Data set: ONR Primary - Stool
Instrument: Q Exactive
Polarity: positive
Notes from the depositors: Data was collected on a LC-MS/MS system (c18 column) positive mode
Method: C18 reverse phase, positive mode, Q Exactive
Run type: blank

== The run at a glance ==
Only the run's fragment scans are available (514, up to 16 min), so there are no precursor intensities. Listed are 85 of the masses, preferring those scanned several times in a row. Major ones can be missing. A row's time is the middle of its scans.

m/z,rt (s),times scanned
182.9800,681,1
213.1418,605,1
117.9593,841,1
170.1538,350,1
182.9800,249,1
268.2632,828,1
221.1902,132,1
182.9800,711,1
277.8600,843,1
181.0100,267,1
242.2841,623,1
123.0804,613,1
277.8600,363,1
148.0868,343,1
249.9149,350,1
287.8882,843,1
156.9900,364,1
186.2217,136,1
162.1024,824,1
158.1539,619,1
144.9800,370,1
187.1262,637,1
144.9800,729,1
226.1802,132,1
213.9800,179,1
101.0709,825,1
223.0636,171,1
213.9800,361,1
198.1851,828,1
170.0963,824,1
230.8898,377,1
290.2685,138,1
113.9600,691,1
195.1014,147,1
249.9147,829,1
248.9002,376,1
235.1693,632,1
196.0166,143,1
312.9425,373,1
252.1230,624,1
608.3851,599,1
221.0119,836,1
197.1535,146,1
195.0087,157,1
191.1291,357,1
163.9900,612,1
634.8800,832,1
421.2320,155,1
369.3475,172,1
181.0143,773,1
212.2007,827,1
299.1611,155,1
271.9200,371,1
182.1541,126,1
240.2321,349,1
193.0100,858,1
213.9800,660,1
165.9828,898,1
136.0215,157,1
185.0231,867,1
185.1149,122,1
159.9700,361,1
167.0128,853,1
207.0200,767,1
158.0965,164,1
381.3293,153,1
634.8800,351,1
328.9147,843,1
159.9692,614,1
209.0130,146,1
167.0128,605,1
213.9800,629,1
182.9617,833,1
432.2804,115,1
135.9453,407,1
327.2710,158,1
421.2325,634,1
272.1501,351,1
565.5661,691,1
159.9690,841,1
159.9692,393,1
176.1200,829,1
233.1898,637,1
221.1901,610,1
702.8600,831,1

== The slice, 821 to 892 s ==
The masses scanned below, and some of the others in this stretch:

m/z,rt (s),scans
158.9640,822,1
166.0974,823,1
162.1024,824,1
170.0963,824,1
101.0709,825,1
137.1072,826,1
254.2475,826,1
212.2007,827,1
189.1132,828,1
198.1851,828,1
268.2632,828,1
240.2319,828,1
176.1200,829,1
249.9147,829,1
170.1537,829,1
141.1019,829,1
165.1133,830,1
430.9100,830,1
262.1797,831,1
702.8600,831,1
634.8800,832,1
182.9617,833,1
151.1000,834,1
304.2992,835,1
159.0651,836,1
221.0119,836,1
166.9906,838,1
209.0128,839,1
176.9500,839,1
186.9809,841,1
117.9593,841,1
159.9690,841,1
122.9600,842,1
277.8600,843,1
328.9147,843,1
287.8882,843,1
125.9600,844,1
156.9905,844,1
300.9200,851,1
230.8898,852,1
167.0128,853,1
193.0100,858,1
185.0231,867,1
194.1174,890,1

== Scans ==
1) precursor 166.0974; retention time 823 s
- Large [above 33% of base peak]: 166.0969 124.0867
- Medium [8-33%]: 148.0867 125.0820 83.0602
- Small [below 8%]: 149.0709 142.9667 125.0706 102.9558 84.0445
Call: C8H12N3O+; most likely C8H11N3O as [M+H]+. No structure assigned. (p = 0.87).
Assigned peaks:
  166.0969 C8H12N3O+ (precursor)
  149.0709 C8H9N2O+ loss of NH3
  148.0867 C8H10N3+ loss of H2O
  125.0706 C6H9N2O+ loss of C2H3N
  124.0867 C6H10N3+ loss of C2H2O
  84.0445 C4H6NO+ loss of C4H6N2
  83.0602 C4H7N2+ loss of C4H5NO
Possible structures for C8H11N3O [M+H]+ (probability):
  N-(2,5-dimethylpyrimidin-4-yl)acetamide, CC(=O)Nc1nc(C)ncc1C (in silico), p=9%
  CC(=O)Nc1cnc(C)nc1C (in silico), p=4%
  CC(=O)Nc1nc(C)cnc1C (in silico), p=4%
  none of these, p=83%

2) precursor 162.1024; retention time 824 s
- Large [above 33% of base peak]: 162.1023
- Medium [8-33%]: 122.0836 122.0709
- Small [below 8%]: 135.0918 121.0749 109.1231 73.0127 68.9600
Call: Ion formula C9H12N3+; adduct and structure open. (p = 1.00).
Assigned peaks:
  162.1023 C9H12N3+ (precursor)
  135.0918 C8H11N2+ loss of HCN
  122.0836 C7H10N2+•
  122.0709 C6H8N3+ loss of C3H4

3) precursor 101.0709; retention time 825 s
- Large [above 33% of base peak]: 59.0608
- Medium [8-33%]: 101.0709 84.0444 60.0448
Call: C4H9N2O+; most likely C4H8N2O as [M+H]+. No structure assigned. (p = 0.80).
Assigned peaks:
  101.0709 C4H9N2O+ (precursor)
  84.0444 C4H6NO+ loss of NH3
  60.0448 C2H6NO+ loss of C2H3N
  59.0608 C2H7N2+ loss of C2H2O
Possible structures for C4H8N2O [M+H]+ (probability):
  N-(1-aminoethylidene)acetamide, CC(=O)N=C(C)N, p=11%
  N-(methyliminomethyl)acetamide, CN=CNC(C)=O, p=5%
  none of these, p=84%

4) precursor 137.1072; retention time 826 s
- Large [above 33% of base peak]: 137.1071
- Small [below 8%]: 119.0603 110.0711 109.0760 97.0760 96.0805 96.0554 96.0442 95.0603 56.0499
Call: Ion formula C8H13N2+; adduct and structure open. (p = 0.98).
Assigned peaks:
  137.1071 C8H13N2+ (precursor)
  109.0760 C6H9N2+ loss of C2H4
  97.0760 C5H9N2+ loss of C3H4
  96.0805 C6H10N+ loss of C2H3N
  95.0603 C5H7N2+ loss of C3H6
  56.0499 C3H6N+ loss of C5H7N

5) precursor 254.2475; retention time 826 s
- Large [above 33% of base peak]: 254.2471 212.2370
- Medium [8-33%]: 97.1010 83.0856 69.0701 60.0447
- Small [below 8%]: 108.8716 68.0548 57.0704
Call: Ion formula C16H32NO+; adduct and structure open. (p = 1.00).
Assigned peaks:
  254.2471 C16H32NO+ (precursor)
  212.2370 C14H30N+ loss of C2H2O
  97.1010 C7H13+
  83.0856 C6H11+
  69.0701 C5H9+
  60.0447 C2H6NO+
  57.0704 C4H9+

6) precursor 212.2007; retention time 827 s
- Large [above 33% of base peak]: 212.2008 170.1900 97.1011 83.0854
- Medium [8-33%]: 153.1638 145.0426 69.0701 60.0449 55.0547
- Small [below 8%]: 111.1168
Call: Ion formula C13H26NO+; adduct and structure open. (p = 1.00).
Assigned peaks:
  212.2008 C13H26NO+ (precursor)
  170.1900 C11H24N+ loss of C2H2O
  153.1638 C11H21+ loss of C2H5NO
  111.1168 C8H15+
  97.1011 C7H13+
  83.0854 C6H11+
  69.0701 C5H9+
  60.0449 C2H6NO+
  55.0547 C4H7+

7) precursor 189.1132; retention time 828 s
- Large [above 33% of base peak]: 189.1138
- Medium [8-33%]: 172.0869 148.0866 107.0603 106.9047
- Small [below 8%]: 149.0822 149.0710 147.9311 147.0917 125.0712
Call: Ion formula C10H13N4+; adduct and structure open. (p = 1.00).
Assigned peaks:
  189.1138 C10H13N4+ (precursor)
  172.0869 C10H10N3+ loss of NH3
  149.0822 C7H9N4+ loss of C3H4
  148.0866 C8H10N3+ loss of C2H3N
  147.0917 C9H11N2+ loss of CH2N2
  107.0603 C6H7N2+ loss of C4H6N2

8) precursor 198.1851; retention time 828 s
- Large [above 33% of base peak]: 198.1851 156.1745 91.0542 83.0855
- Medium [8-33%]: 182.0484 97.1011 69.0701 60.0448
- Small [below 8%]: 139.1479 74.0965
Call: C12H24NO+; most likely C12H23NO as [M+H]+. No structure assigned. (p = 0.86).
Assigned peaks:
  198.1851 C12H24NO+ (precursor)
  156.1745 C10H22N+ loss of C2H2O
  139.1479 C10H19+ loss of C2H5NO
  97.1011 C7H13+
  91.0542 C7H7+
  83.0855 C6H11+
  74.0965 C4H12N+
  69.0701 C5H9+
  60.0448 C2H6NO+

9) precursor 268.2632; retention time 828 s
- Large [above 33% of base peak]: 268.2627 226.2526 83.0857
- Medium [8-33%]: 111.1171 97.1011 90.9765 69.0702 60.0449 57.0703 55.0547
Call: Best ion formula, uncertain: C17H34NO+. (p = 0.88).
Assigned peaks:
  268.2627 C17H34NO+ (precursor)
  226.2526 C15H32N+ loss of C2H2O
  111.1171 C8H15+
  97.1011 C7H13+
  83.0857 C6H11+
  69.0702 C5H9+
  60.0449 C2H6NO+
  57.0703 C4H9+
  55.0547 C4H7+

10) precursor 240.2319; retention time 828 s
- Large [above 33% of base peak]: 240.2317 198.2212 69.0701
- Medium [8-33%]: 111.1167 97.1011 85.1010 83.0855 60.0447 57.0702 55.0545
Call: Ion formula C15H30NO+; adduct and structure open. (p = 1.00).
Assigned peaks:
  240.2317 C15H30NO+ (precursor)
  198.2212 C13H28N+ loss of C2H2O
  111.1167 C8H15+
  97.1011 C7H13+
  85.1010 C6H13+
  83.0855 C6H11+
  69.0701 C5H9+
  60.0447 C2H6NO+
  57.0702 C4H9+
  55.0545 C4H7+

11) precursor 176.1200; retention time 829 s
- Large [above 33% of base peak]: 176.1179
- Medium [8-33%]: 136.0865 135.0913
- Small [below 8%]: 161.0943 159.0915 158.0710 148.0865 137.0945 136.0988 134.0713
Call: Ion formula C10H14N3+; adduct and structure open. (p = 0.92).
Assigned peaks:
  176.1179 C10H14N3+ (precursor)
  161.0943 C9H11N3+•
  159.0915 C10H11N2+ loss of NH3
  148.0865 C8H10N3+ loss of C2H4
  137.0945 C7H11N3+•
  136.0988 C8H12N2+•
  136.0865 C7H10N3+ loss of C3H4
  135.0913 C8H11N2+ loss of C2H3N
  134.0713 C7H8N3+ loss of C3H6

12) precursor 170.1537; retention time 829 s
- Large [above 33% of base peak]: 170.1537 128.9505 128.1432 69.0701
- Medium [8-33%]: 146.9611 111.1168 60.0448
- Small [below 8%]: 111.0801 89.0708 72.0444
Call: Ion formula C10H20NO+; adduct and structure open. (p = 1.00).
Assigned peaks:
  170.1537 C10H20NO+ (precursor)
  128.1432 C8H18N+ loss of C2H2O
  111.1168 C8H15+ loss of C2H5NO
  111.0801 C7H11O+ loss of C3H9N
  72.0444 C3H6NO+ loss of C7H14
  69.0701 C5H9+
  60.0448 C2H6NO+

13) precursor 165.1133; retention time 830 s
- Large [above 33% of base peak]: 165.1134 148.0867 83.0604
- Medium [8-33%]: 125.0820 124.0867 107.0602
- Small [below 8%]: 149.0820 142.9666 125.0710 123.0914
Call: Ion formula C8H13N4+; adduct and structure open. (p = 1.00).
Assigned peaks:
  165.1134 C8H13N4+ (precursor)
  149.0820 C7H9N4+ loss of CH4
  148.0867 C8H10N3+ loss of NH3
  125.0820 C5H9N4+ loss of C3H4
  124.0867 C6H10N3+ loss of C2H3N
  123.0914 C7H11N2+ loss of CH2N2
  107.0602 C6H7N2+ loss of C2H6N2
  83.0604 C4H7N2+ loss of C4H6N2

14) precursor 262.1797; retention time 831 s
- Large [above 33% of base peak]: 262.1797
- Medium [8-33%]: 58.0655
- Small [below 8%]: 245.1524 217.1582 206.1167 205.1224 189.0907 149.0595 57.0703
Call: Ion formula C16H24NO2+; adduct and structure open. (p = 1.00).
Assigned peaks:
  262.1797 C16H24NO2+ (precursor)
  245.1524 C16H21O2+ loss of NH3
  217.1582 C15H21O+ loss of CH3NO
  206.1167 C12H16NO2+ loss of C4H8
  205.1224 C13H17O2+ loss of C3H7N
  189.0907 C12H13O2+ loss of C4H11N
  149.0595 C9H9O2+
  58.0655 C3H8N+
  57.0703 C4H9+

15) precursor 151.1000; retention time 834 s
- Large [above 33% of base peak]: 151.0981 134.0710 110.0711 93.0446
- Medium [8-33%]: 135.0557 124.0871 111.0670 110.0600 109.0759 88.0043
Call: Ion formula C7H11N4+; adduct and structure open. (p = 0.92).
Assigned peaks:
  151.0981 C7H11N4+ (precursor)
  134.0710 C7H8N3+ loss of NH3
  124.0871 C6H10N3+ loss of HCN
  111.0670 C4H7N4+ loss of C3H4
  110.0711 C5H8N3+ loss of C2H3N
  109.0759 C6H9N2+ loss of CH2N2
  93.0446 C5H5N2+ loss of C2H6N2

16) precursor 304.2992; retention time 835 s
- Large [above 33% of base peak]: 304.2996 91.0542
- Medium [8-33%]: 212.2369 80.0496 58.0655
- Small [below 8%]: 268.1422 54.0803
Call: [M]+ of C21H38N: Benzododecinium, CCCCCCCCCCCC[N+](C)(C)Cc1ccccc1, or an isomer much like it. (p = 0.94).
Assigned peaks:
  304.2996 C21H38N+ (precursor)
  212.2369 C14H30N+ loss of C7H8
  91.0542 C7H7+
  80.0496 C5H6N+
  58.0655 C3H8N+
Possible structures for C21H38N [M]+ (probability):
  Benzododecinium, CCCCCCCCCCCC[N+](C)(C)Cc1ccccc1, p=47%
  none of these, p=53%

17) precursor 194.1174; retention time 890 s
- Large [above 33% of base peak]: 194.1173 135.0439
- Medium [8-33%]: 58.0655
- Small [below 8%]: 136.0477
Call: C11H16NO2+; most likely C11H15NO2 as [M+H]+. No structure assigned. (p = 0.90).
Assigned peaks:
  194.1173 C11H16NO2+ (precursor)
  135.0439 C8H7O2+ loss of C3H9N
  58.0655 C3H8N+
Possible structures for C11H15NO2 [M+H]+ (probability):
  1,3-Benzodioxolylbutanamine, CCC(N)Cc1ccc2c(c1)OCO2, p=11%
  3-[[ethyl(methyl)amino]methyl]benzoic acid, CCN(C)Cc1cccc(C(=O)O)c1, p=5%
  CNC(C)Cc1cccc(C(=O)O)c1 (in silico), p=4%
  none of these, p=80%

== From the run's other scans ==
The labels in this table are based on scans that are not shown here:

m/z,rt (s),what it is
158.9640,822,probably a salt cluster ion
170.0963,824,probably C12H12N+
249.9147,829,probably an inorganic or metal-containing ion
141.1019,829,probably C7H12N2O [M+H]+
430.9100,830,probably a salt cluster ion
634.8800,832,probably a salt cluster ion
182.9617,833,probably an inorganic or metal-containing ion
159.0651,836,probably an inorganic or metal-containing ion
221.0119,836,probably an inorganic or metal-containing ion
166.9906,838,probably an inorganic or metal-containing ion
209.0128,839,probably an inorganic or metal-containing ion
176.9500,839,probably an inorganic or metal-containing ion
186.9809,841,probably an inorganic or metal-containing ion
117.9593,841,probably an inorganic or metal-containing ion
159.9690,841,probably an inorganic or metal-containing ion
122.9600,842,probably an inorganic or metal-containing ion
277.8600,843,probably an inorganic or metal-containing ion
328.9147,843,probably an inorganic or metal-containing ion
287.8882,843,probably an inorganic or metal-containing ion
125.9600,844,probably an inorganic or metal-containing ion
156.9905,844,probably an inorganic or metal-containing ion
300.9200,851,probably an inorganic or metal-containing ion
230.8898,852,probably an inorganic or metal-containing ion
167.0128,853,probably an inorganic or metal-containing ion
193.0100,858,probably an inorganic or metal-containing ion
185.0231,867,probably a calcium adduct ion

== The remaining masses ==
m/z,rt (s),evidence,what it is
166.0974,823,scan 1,probably C8H11N3O [M+H]+
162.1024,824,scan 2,C9H12N3+
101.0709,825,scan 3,probably C4H8N2O [M+H]+
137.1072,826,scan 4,C8H13N2+
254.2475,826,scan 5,C16H32NO+
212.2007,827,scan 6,C13H26NO+
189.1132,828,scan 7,C10H13N4+
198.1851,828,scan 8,probably C12H23NO [M+H]+
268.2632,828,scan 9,tentatively C17H34NO+
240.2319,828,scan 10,C15H30NO+
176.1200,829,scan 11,C10H14N3+
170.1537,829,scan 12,C10H20NO+
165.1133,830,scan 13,C8H13N4+
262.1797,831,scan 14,C16H24NO2+
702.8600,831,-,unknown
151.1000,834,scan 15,C7H11N4+
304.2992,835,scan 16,"Benzododecinium or an isomer, C21H38N [M]+, usually a lab contaminant"
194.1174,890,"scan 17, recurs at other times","probably C11H15NO2 [M+H]+ (perhaps background, or a peak's tail)"